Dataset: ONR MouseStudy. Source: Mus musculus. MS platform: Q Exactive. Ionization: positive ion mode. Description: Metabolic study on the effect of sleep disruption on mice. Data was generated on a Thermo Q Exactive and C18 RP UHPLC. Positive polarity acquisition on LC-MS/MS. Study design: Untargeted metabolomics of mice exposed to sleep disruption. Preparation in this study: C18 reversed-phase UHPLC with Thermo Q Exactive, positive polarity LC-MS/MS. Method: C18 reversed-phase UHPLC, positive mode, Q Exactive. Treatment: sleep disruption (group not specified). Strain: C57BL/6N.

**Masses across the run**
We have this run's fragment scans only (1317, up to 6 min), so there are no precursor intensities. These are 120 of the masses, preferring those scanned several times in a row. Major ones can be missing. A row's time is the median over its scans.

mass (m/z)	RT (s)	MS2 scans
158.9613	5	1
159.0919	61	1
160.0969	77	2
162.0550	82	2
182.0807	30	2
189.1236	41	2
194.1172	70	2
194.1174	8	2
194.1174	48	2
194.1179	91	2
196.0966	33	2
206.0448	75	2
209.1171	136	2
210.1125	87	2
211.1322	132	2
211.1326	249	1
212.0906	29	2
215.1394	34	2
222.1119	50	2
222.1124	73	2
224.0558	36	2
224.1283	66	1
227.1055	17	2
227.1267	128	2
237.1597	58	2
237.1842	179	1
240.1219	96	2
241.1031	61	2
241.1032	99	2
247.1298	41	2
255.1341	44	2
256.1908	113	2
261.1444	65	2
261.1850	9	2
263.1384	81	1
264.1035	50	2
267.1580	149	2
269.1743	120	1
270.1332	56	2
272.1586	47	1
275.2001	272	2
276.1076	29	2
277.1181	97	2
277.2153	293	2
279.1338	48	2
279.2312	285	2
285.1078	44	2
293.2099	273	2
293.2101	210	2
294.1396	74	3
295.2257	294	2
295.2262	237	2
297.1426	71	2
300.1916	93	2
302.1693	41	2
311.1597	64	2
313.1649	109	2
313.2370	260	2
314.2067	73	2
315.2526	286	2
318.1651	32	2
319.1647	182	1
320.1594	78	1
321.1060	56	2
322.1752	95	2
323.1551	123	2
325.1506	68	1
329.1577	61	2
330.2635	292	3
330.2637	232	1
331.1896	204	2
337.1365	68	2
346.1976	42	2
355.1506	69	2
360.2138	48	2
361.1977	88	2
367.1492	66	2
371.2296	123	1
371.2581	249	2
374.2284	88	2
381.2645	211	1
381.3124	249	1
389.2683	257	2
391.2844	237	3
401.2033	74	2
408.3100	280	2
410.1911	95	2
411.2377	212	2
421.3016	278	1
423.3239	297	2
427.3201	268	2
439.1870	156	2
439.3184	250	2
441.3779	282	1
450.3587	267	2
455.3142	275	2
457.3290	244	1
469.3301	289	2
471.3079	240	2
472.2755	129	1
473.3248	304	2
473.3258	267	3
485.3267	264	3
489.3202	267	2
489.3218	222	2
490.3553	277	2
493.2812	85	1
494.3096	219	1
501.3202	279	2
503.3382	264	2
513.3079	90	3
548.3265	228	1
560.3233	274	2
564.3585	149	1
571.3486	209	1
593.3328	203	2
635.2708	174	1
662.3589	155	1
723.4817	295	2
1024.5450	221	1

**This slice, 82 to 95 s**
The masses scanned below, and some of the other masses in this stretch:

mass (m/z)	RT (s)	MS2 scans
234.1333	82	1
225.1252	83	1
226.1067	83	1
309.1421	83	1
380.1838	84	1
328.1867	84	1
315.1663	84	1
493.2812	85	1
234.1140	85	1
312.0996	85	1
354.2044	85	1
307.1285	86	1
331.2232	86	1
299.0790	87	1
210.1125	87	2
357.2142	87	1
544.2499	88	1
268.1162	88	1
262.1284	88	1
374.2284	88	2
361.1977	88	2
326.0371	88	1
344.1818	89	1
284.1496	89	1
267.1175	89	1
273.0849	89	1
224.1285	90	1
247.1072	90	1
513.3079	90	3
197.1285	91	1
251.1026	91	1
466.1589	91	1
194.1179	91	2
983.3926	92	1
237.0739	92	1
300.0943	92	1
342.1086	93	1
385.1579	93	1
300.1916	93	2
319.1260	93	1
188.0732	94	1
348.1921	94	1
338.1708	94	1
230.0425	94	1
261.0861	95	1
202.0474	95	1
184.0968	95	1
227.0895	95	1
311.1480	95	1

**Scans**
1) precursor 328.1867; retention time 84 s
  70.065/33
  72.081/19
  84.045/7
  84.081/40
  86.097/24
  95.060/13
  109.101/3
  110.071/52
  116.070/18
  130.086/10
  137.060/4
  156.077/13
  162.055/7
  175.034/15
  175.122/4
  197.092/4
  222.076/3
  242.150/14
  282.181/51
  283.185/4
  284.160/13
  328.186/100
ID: C15H26N3O5+; most likely C15H25N3O5 as [M+H]+. No structure assigned. Likely class: Carboxylic acids and derivatives.
Possible structures for C15H25N3O5 [M+H]+ (probability): O=C(CCCCCCC(O)CO)NC(Cc1cnc[nH]1)C(=O)O (in silico), p=0.11; something else, p=0.89
Peaks: 328.186 C15H26N3O5+ (precursor); 284.160 C13H22N3O4+ (loss of C2H4O); 282.181 C14H24N3O3+ (loss of CH2O2); 242.150 C11H20N3O3+ (loss of C4H6O2); 197.092 C9H13N2O3+; 175.122 C11H15N2+; 162.055 C9H8NO2+; 156.077 C6H10N3O2+; 137.060 C8H9O2+; 130.086 C6H12NO2+; 116.070 C5H10NO2+; 110.071 C5H8N3+; 109.101 C8H13+; 95.060 C5H7N2+; 86.097 C5H12N+; 84.081 C5H10N+; 84.045 C4H6NO+; 72.081 C4H10N+; 70.065 C4H8N+

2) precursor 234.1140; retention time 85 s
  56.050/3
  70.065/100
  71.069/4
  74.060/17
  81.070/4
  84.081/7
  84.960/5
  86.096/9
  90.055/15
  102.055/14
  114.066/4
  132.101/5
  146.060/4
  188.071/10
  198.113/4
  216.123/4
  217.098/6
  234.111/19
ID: By mass alone: 102.055 C4H8NO2+, 90.055 C3H8NO2+, 86.096 C5H12N+, 84.081 C5H10N+, 74.060 C3H8NO+, 70.065 C4H8N+. Commonly read as 70.065 (proline immonium), though other structures fit.

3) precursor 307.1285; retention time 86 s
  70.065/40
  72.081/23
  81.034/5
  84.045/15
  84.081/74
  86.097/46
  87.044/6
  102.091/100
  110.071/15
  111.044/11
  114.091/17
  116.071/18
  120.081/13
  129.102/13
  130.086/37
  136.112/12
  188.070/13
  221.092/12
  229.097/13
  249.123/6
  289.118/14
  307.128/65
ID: C15H19N2O5+; most likely C15H18N2O5 as [M+H]+. No structure assigned. Likely class: Carboxylic acids and derivatives.
Possible structures for C15H18N2O5 [M+H]+ (probability): CC(O)C(NC(Cc1c[nH]c2ccccc12)C(=O)O)C(=O)O, p=0.37; something else, p=0.63
Peaks: 307.128 C15H19N2O5+ (precursor); 289.118 C15H17N2O4+ (loss of H2O); 249.123 C13H17N2O3+ (loss of C2H2O2); 229.097 C13H13N2O2+ (loss of C2H6O3); 221.092 C11H13N2O3+ (loss of C4H6O2); 188.070 C11H10NO2+; 136.112 C9H14N+; 130.086 C6H12NO2+; 129.102 C6H13N2O+; 120.081 C8H10N+; 116.071 C5H10NO2+; 114.091 C6H12NO+; 111.044 C6H7O2+; 102.091 C5H12NO+; 87.044 C4H7O2+; 86.097 C5H12N+; 84.081 C5H10N+; 84.045 C4H6NO+; 81.034 C5H5O+; 72.081 C4H10N+; 70.065 C4H8N+

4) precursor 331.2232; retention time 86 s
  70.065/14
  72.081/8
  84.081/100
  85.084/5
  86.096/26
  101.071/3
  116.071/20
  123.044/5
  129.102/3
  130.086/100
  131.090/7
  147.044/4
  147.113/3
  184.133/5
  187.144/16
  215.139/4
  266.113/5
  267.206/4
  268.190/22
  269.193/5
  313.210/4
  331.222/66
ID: Level 3: related to the [M+H]+ ion of Lys-C8:0, CCCCCCCC(=O)NC(CCCCN)C(=O)O, with +C2H2O2 (+58.0055 Da). Formula C16H30N2O5, [M+H]+. The formula is firmer than the structure.
Peaks: 331.222 C16H31N2O5+ (precursor); 313.210 C16H29N2O4+ (loss of H2O); 268.190 C15H26NO3+ (loss of CH5NO2); 184.133 C10H18NO2+; 147.113 C6H15N2O2+; 130.086 C6H12NO2+; 129.102 C6H13N2O+; 116.071 C5H10NO2+; 86.096 C5H12N+; 84.081 C5H10N+; 72.081 C4H10N+; 70.065 C4H8N+

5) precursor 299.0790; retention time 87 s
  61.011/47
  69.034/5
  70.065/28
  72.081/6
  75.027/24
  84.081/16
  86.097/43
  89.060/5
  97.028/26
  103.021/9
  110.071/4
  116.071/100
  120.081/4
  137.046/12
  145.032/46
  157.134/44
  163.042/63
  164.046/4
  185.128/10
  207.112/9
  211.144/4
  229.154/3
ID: Tentatively 5'-Methylthioinosine, CSCC1OC(n2cnc3c(=O)[nH]cnc32)C(O)C1O (C11H14N4O4S, [M+H]+). Likely class: 5'-deoxyribonucleosides.
Possible structures for C11H14N4O4S [M+H]+ (probability): 5'-Methylthioinosine, CSCC1OC(n2cnc3c(=O)[nH]cnc32)C(O)C1O, p=0.68; CSC1OC(Cn2cnc3c(=O)[nH]cnc32)C(O)C1O, p=0.06; something else, p=0.26
Peaks: 207.112 C11H15N2O2+ (loss of N2O2S); 163.042 C6H11O3S+; 145.032 C6H9O2S+; 137.046 C5H5N4O+; 116.071 C5H10NO2+; 110.071 C5H8N3+; 103.021 C4H7OS+; 97.028 C5H5O2+; 89.060 C4H9O2+; 86.097 C5H12N+; 84.081 C5H10N+; 75.027 C3H7S+; 72.081 C4H10N+; 70.065 C4H8N+; 69.034 C4H5O+; 61.011 C2H5S+

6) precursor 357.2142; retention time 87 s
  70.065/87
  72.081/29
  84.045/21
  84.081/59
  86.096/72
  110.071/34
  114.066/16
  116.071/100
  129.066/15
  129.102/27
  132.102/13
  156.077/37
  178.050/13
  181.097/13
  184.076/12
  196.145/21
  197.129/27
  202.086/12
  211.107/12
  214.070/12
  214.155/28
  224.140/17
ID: C16H29N4O5+; most likely C16H28N4O5 as [M+H]+. No structure assigned. Likely class: Carboxylic acids and derivatives.
Possible structures for C16H28N4O5 [M+H]+ (probability): Gln-Ile-Pro, CCC(C)C(NC(=O)C(N)CCC(N)=O)C(=O)N1CCCC1C(=O)O, p=0.14; Gln-Leu-Pro, CC(C)CC(NC(=O)C(N)CCC(N)=O)C(=O)N1CCCC1C(=O)O, p=0.08; something else, p=0.78
Peaks: 224.140 C11H18N3O2+; 214.155 C10H20N3O2+; 211.107 C10H15N2O3+; 197.129 C10H17N2O2+; 196.145 C10H18N3O+; 184.076 C12H10NO+; 181.097 C9H13N2O2+; 178.050 C9H8NO3+; 156.077 C6H10N3O2+; 132.102 C6H14NO2+; 129.102 C6H13N2O+; 129.066 C5H9N2O2+; 116.071 C5H10NO2+; 114.066 C4H8N3O+; 110.071 C5H8N3+; 86.096 C5H12N+; 84.081 C5H10N+; 84.045 C4H6NO+; 72.081 C4H10N+; 70.065 C4H8N+

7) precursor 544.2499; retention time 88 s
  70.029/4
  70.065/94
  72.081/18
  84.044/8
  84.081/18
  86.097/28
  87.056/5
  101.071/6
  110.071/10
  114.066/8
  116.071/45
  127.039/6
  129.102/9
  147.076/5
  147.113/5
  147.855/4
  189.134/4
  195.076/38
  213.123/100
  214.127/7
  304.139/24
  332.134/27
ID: Best ion formula, uncertain: C25H34N7O7+.
Peaks: 332.134 C15H18N5O4+; 213.123 C10H17N2O3+; 195.076 C9H11N2O3+; 189.134 C7H17N4O2+; 147.113 C6H15N2O2+; 147.076 C5H11N2O3+; 129.102 C6H13N2O+; 127.039 C6H7O3+; 116.071 C5H10NO2+; 114.066 C4H8N3O+; 110.071 C5H8N3+; 101.071 C4H9N2O+; 87.056 C3H7N2O+; 86.097 C5H12N+; 84.081 C5H10N+; 84.044 C4H6NO+; 72.081 C4H10N+; 70.065 C4H8N+

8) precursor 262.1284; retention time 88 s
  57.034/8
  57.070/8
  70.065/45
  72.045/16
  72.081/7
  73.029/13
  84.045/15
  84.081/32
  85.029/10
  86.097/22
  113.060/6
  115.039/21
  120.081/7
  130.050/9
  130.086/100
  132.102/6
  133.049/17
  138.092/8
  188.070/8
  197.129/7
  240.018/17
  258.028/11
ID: C11H20NO6+; most likely C11H19NO6 as [M+H]+. No structure assigned.
Peaks: 138.092 C8H12NO+; 133.049 C5H9O4+; 132.102 C6H14NO2+; 130.086 C6H12NO2+; 130.050 C5H8NO3+; 120.081 C8H10N+; 115.039 C5H7O3+; 113.060 C6H9O2+; 86.097 C5H12N+; 85.029 C4H5O2+; 84.081 C5H10N+; 84.045 C4H6NO+; 73.029 C3H5O2+; 72.081 C4H10N+; 72.045 C3H6NO+; 70.065 C4H8N+; 57.070 C4H9+; 57.034 C3H5O+

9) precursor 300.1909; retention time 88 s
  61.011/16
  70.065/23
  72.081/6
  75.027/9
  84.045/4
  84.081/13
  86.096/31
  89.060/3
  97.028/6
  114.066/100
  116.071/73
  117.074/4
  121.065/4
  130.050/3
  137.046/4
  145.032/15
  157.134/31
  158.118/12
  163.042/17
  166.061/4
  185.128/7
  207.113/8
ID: C14H26N3O4+; most likely C14H25N3O4 as [M+H]+. No structure assigned. Likely class: Carboxylic acids and derivatives.
Possible structures for C14H25N3O4 [M+H]+ (probability): Ala-Ile-Pro, CCC(C)C(NC(=O)C(C)N)C(=O)N1CCCC1C(=O)O, p=0.34; Ala-Leu-Pro, CC(C)CC(NC(=O)C(C)N)C(=O)N1CCCC1C(=O)O, p=0.09; Leu-Ala-Pro, CC(C)CC(N)C(=O)NC(C)C(=O)N1CCCC1C(=O)O, p=0.04; something else, p=0.53
Peaks: 207.113 C11H15N2O2+; 185.128 C9H17N2O2+; 158.118 C8H16NO2+; 157.134 C8H17N2O+; 116.071 C5H10NO2+; 114.066 C4H8N3O+; 97.028 C5H5O2+; 86.096 C5H12N+; 84.081 C5H10N+; 72.081 C4H10N+; 70.065 C4H8N+

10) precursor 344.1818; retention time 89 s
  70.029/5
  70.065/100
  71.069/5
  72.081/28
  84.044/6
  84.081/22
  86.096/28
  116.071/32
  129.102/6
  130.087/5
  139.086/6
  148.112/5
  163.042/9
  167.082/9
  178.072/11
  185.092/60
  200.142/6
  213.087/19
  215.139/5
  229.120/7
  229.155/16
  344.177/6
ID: C15H26N3O6+; most likely C15H25N3O6 as [M+H]+. No structure assigned.
Peaks: 229.155 C11H21N2O3+; 215.139 C10H19N2O3+; 213.087 C9H13N2O4+; 200.142 C14H18N+; 185.092 C8H13N2O3+; 167.082 C8H11N2O2+; 148.112 C10H14N+; 139.086 C7H11N2O+; 130.087 C6H12NO2+; 129.102 C6H13N2O+; 116.071 C5H10NO2+; 86.096 C5H12N+; 84.081 C5H10N+; 84.044 C4H6NO+; 72.081 C4H10N+; 70.065 C4H8N+; 70.029 C3H4NO+

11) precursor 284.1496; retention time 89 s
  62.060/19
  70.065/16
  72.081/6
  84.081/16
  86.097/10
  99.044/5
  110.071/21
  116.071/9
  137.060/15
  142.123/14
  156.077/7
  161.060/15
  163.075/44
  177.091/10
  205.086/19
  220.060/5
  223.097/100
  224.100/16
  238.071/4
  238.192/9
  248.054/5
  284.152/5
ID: C14H22NO5+; most likely C14H22NO5 as [M]+. No structure assigned. A better scan would help confirm this.
Possible structures for C14H22NO5 [M]+ (probability): COc1cc(C(=O)OCC[N+](C)(C)C)cc(OC)c1O (in silico), p=0.17; something else, p=0.83
Peaks: 284.152 C14H22NO5+ (precursor); 223.097 C12H15O4+ (loss of C2H7NO); 205.086 C12H13O3+; 177.091 C11H13O2+; 163.075 C10H11O2+; 142.123 C8H16NO+; 137.060 C8H9O2+; 116.071 C5H10NO2+; 99.044 C5H7O2+; 86.097 C5H12N+; 84.081 C5H10N+; 72.081 C4H10N+; 70.065 C4H8N+; 62.060 C2H8NO+

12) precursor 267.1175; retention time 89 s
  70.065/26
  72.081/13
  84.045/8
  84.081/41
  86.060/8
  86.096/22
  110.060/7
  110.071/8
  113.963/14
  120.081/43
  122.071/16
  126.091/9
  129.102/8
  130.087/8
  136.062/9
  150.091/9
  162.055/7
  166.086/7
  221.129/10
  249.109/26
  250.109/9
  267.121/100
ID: Tentative formulas, best first: C13H19N2O2S+, score 0.31; C9H19N2O7+, score 0.13. By mass alone: 130.087 C6H12NO2+, 126.091 C7H12NO+, 120.081 C8H10N+, 86.096 C5H12N+, 86.060 C4H8NO+, 84.081 C5H10N+, 84.045 C4H6NO+, 72.081 C4H10N+, 70.065 C4H8N+. Commonly read as 120.081 (phenylalanine immonium), 86.096 (leucine or isoleucine immonium), 84.081 (lysine or pipecolate immonium), though other structures fit.

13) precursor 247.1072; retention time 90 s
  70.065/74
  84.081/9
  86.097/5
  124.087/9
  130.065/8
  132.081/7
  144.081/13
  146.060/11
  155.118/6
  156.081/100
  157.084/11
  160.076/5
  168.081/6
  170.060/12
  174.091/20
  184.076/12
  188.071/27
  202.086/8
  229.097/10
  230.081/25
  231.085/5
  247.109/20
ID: Composition C13H15N2O3+; not identified further.
Peaks: 247.109 C13H15N2O3+ (precursor); 230.081 C13H12NO3+ (loss of NH3); 229.097 C13H13N2O2+ (loss of H2O); 202.086 C12H12NO2+ (loss of CH3NO); 188.071 C11H10NO2+ (loss of C2H5NO); 184.076 C12H10NO+ (loss of CH5NO2); 174.091 C11H12NO+ (loss of C2H3NO2); 170.060 C11H8NO+ (loss of C2H7NO2); 168.081 C12H10N+ (loss of CH5NO3); 160.076 C10H10NO+ (loss of C3H5NO2); 156.081 C11H10N+ (loss of C2H5NO3); 146.060 C9H8NO+; 144.081 C10H10N+; 132.081 C9H10N+; 130.065 C9H8N+; 84.081 C5H10N+; 70.065 C4H8N+

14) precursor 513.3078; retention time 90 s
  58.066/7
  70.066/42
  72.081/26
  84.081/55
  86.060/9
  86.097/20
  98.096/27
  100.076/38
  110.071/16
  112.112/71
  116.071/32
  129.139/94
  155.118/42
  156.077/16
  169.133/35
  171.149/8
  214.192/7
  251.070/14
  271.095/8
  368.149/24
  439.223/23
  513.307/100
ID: By mass alone: 156.077 C6H10N3O2+, 129.139 C7H17N2+, 116.071 C5H10NO2+, 112.112 C7H14N+, 110.071 C5H8N3+, 98.096 C6H12N+, 86.097 C5H12N+, 86.060 C4H8NO+, 84.081 C5H10N+, 72.081 C4H10N+, 70.066 C4H8N+, 58.066 C3H8N+. Commonly read as 110.071 (histidine immonium), 86.097 (leucine or isoleucine immonium), 84.081 (lysine or pipecolate immonium), though other structures fit.

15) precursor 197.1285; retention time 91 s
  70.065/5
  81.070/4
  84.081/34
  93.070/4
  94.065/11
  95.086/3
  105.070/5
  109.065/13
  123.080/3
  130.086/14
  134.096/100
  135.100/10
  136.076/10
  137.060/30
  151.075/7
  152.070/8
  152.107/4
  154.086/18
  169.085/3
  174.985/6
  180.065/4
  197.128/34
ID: Composition C10H17N2O2+; not identified further. Likely class: Carboxylic acids and derivatives.
Peaks: 197.128 C10H17N2O2+ (precursor); 154.086 C8H12NO2+ (loss of C2H5N); 152.070 C8H10NO2+ (loss of C2H7N); 151.075 C9H11O2+ (loss of CH6N2); 137.060 C8H9O2+ (loss of C2H8N2); 136.076 C8H10NO+ (loss of C2H7NO); 134.096 C9H12N+ (loss of CH5NO2); 130.086 C6H12NO2+ (loss of C4H5N); 109.065 C7H9O+ (loss of C3H8N2O); 105.070 C8H9+ (loss of C2H8N2O2); 94.065 C6H8N+; 93.070 C7H9+; 84.081 C5H10N+; 81.070 C6H9+; 70.065 C4H8N+

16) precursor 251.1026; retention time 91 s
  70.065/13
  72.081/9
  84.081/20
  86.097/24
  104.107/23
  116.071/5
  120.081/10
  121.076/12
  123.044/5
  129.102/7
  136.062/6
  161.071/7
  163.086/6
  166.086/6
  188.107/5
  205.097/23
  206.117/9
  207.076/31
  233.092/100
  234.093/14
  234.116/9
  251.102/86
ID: Composition C12H15N2O4+; not identified further.
Peaks: 251.102 C12H15N2O4+ (precursor); 233.092 C12H13N2O3+ (loss of H2O); 207.076 C10H11N2O3+ (loss of C2H4O); 205.097 C11H13N2O2+ (loss of CH2O2); 166.086 C9H12NO2+ (loss of C3H3NO2); 163.086 C9H11N2O+ (loss of C3H4O3); 161.071 C9H9N2O+ (loss of C3H6O3); 123.044 C7H7O2+; 121.076 C7H9N2+; 120.081 C8H10N+; 116.071 C5H10NO2+; 84.081 C5H10N+; 72.081 C4H10N+; 70.065 C4H8N+

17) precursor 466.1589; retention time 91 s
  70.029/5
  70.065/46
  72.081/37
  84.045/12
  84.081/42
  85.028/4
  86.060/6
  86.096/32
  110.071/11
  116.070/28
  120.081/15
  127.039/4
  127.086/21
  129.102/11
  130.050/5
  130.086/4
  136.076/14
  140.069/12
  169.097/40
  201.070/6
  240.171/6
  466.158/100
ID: Best ion formula, uncertain: C19H29KN3O8+. This ion alone may not settle the call.
Peaks: 466.158 C19H29KN3O8+ (precursor); 201.070 C16H9+; 169.097 C8H13N2O2+; 136.076 C8H10NO+; 130.086 C6H12NO2+; 130.050 C5H8NO3+; 129.102 C6H13N2O+; 127.086 C6H11N2O+; 127.039 C6H7O3+; 120.081 C8H10N+; 116.070 C5H10NO2+; 110.071 C5H8N3+; 86.096 C5H12N+; 86.060 C4H8NO+; 85.028 C4H5O2+; 84.081 C5H10N+; 84.045 C4H6NO+; 72.081 C4H10N+; 70.065 C4H8N+; 70.029 C3H4NO+

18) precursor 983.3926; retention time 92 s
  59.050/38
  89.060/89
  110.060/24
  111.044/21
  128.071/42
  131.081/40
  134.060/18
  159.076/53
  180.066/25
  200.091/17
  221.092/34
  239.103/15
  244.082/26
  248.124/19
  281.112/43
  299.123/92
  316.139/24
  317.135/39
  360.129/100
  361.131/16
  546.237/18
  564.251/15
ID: By mass alone: 159.076 C6H11N2O3+, 131.081 C5H11N2O2+, 128.071 C6H10NO2+, 110.060 C6H8NO+, 89.060 C4H9O2+, 59.050 C3H7O+. Commonly read as 89.060 (polyethylene glycol unit), though other structures fit.

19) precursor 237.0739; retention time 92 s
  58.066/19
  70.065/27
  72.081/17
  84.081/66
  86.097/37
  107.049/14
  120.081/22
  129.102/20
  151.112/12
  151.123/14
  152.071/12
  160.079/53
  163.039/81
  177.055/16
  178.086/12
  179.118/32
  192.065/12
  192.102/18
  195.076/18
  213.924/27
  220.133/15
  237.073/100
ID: By mass alone: 129.102 C6H13N2O+, 86.097 C5H12N+, 84.081 C5H10N+, 72.081 C4H10N+, 70.065 C4H8N+, 58.066 C3H8N+. Commonly read as 86.097 (leucine or isoleucine immonium), 84.081 (lysine or pipecolate immonium), 70.065 (proline immonium), though other structures fit.

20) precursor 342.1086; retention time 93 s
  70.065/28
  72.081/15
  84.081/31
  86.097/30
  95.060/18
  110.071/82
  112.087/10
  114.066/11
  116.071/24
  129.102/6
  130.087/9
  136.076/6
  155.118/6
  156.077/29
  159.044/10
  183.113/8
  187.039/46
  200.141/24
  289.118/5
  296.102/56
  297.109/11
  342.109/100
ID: C17H16N3O5+; most likely C17H15N3O5 as [M+H]+. No structure assigned.
Peaks: 342.109 C17H16N3O5+ (precursor); 296.102 C16H14N3O3+ (loss of CH2O2); 187.039 C11H7O3+; 159.044 C10H7O2+; 156.077 C6H10N3O2+; 136.076 C8H10NO+; 116.071 C5H10NO2+; 114.066 C4H8N3O+; 112.087 C5H10N3+; 110.071 C5H8N3+; 95.060 C5H7N2+; 84.081 C5H10N+; 70.065 C4H8N+

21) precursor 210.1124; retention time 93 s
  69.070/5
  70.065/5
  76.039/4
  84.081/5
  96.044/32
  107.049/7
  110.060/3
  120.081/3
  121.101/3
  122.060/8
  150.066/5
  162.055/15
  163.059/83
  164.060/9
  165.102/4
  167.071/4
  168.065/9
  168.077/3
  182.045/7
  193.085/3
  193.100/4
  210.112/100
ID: Composition C11H16NO3+; not identified further. A better scan would help confirm this.

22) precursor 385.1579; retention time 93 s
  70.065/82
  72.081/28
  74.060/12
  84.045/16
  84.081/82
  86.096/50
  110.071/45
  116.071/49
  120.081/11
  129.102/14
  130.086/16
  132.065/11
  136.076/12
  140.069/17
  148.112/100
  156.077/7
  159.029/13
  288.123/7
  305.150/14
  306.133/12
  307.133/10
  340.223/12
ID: By mass alone: 148.112 C10H14N+, 136.076 C8H10NO+, 132.065 C5H10NO3+, 130.086 C6H12NO2+, 120.081 C8H10N+, 116.071 C5H10NO2+, 86.096 C5H12N+, 84.081 C5H10N+, 84.045 C4H6NO+, 74.060 C3H8NO+, 72.081 C4H10N+, 70.065 C4H8N+. Commonly read as 86.096 (leucine or isoleucine immonium), 84.081 (lysine or pipecolate immonium), 84.045 (glutamate or glutamine fragment), though other structures fit.

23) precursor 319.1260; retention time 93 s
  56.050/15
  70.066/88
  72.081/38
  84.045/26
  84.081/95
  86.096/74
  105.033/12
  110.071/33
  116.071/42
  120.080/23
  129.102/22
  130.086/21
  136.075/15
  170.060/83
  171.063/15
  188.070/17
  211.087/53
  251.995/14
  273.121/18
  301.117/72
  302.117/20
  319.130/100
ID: Best ion formula, uncertain: C16H19N2O5+.
Peaks: 319.130 C16H19N2O5+ (precursor); 301.117 C16H17N2O4+ (loss of H2O); 211.087 C13H11N2O+; 188.070 C11H10NO2+; 170.060 C11H8NO+; 136.075 C8H10NO+; 130.086 C6H12NO2+; 129.102 C6H13N2O+; 120.080 C8H10N+; 116.071 C5H10NO2+; 105.033 C7H5O+; 86.096 C5H12N+; 84.081 C5H10N+; 84.045 C4H6NO+; 72.081 C4H10N+; 70.066 C4H8N+; 56.050 C3H6N+

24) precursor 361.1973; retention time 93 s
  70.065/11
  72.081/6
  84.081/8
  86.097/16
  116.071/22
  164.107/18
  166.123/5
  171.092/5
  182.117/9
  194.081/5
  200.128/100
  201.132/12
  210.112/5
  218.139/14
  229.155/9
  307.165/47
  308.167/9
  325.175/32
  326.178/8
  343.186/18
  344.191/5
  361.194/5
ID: C16H29N2O7+; most likely C16H28N2O7 as [M+H]+. No structure assigned. Likely class: Carboxylic acids and derivatives.
Peaks: 361.194 C16H29N2O7+ (precursor); 343.186 C16H27N2O6+ (loss of H2O); 325.175 C16H25N2O5+ (loss of 2 H2O); 307.165 C16H23N2O4+ (loss of 3 H2O); 229.155 C11H21N2O3+; 218.139 C10H20NO4+; 210.112 C11H16NO3+; 200.128 C10H18NO3+; 194.081 C10H12NO3+; 182.117 C10H16NO2+; 171.092 C11H11N2+; 166.123 C10H16NO+; 164.107 C10H14NO+; 116.071 C5H10NO2+; 86.097 C5H12N+; 84.081 C5H10N+; 72.081 C4H10N+; 70.065 C4H8N+

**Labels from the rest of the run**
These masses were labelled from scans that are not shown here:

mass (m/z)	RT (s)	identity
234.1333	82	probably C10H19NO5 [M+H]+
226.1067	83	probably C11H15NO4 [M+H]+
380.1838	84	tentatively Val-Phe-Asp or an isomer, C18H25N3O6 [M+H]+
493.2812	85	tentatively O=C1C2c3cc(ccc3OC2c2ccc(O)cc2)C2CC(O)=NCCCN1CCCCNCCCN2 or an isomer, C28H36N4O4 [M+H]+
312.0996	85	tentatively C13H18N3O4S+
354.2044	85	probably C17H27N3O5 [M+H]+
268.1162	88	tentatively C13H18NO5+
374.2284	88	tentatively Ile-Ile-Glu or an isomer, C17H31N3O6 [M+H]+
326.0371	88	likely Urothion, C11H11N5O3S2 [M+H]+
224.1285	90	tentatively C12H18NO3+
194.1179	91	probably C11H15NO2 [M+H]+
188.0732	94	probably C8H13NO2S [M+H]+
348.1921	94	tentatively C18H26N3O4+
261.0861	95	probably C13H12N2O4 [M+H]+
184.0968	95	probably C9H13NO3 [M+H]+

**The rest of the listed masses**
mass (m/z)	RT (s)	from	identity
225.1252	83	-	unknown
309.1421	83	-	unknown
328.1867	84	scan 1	probably C15H25N3O5 [M+H]+
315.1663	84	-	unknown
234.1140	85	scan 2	unknown
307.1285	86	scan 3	probably C15H18N2O5 [M+H]+
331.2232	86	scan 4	probably C16H30N2O5 [M+H]+
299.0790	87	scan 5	tentatively 5'-Methylthioinosine, C11H14N4O4S [M+H]+
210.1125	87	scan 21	probably C11H16NO3+
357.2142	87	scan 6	probably C16H28N4O5 [M+H]+
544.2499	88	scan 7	tentatively C25H34N7O7+
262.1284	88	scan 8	probably C11H19NO6 [M+H]+
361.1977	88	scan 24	probably C16H28N2O7 [M+H]+
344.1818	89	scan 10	probably C15H25N3O6 [M+H]+
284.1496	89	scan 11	probably C14H22NO5 [M]+
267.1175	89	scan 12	unknown
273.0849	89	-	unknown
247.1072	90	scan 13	C13H15N2O3+
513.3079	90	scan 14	unknown
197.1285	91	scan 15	C10H17N2O2+
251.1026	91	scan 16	C12H15N2O4+
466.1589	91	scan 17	tentatively C19H29KN3O8+
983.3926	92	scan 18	unknown
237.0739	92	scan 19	unknown
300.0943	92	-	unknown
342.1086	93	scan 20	probably C17H15N3O5 [M+H]+
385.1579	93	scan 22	unknown
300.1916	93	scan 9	probably C14H25N3O4 [M+H]+
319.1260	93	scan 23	tentatively C16H19N2O5+
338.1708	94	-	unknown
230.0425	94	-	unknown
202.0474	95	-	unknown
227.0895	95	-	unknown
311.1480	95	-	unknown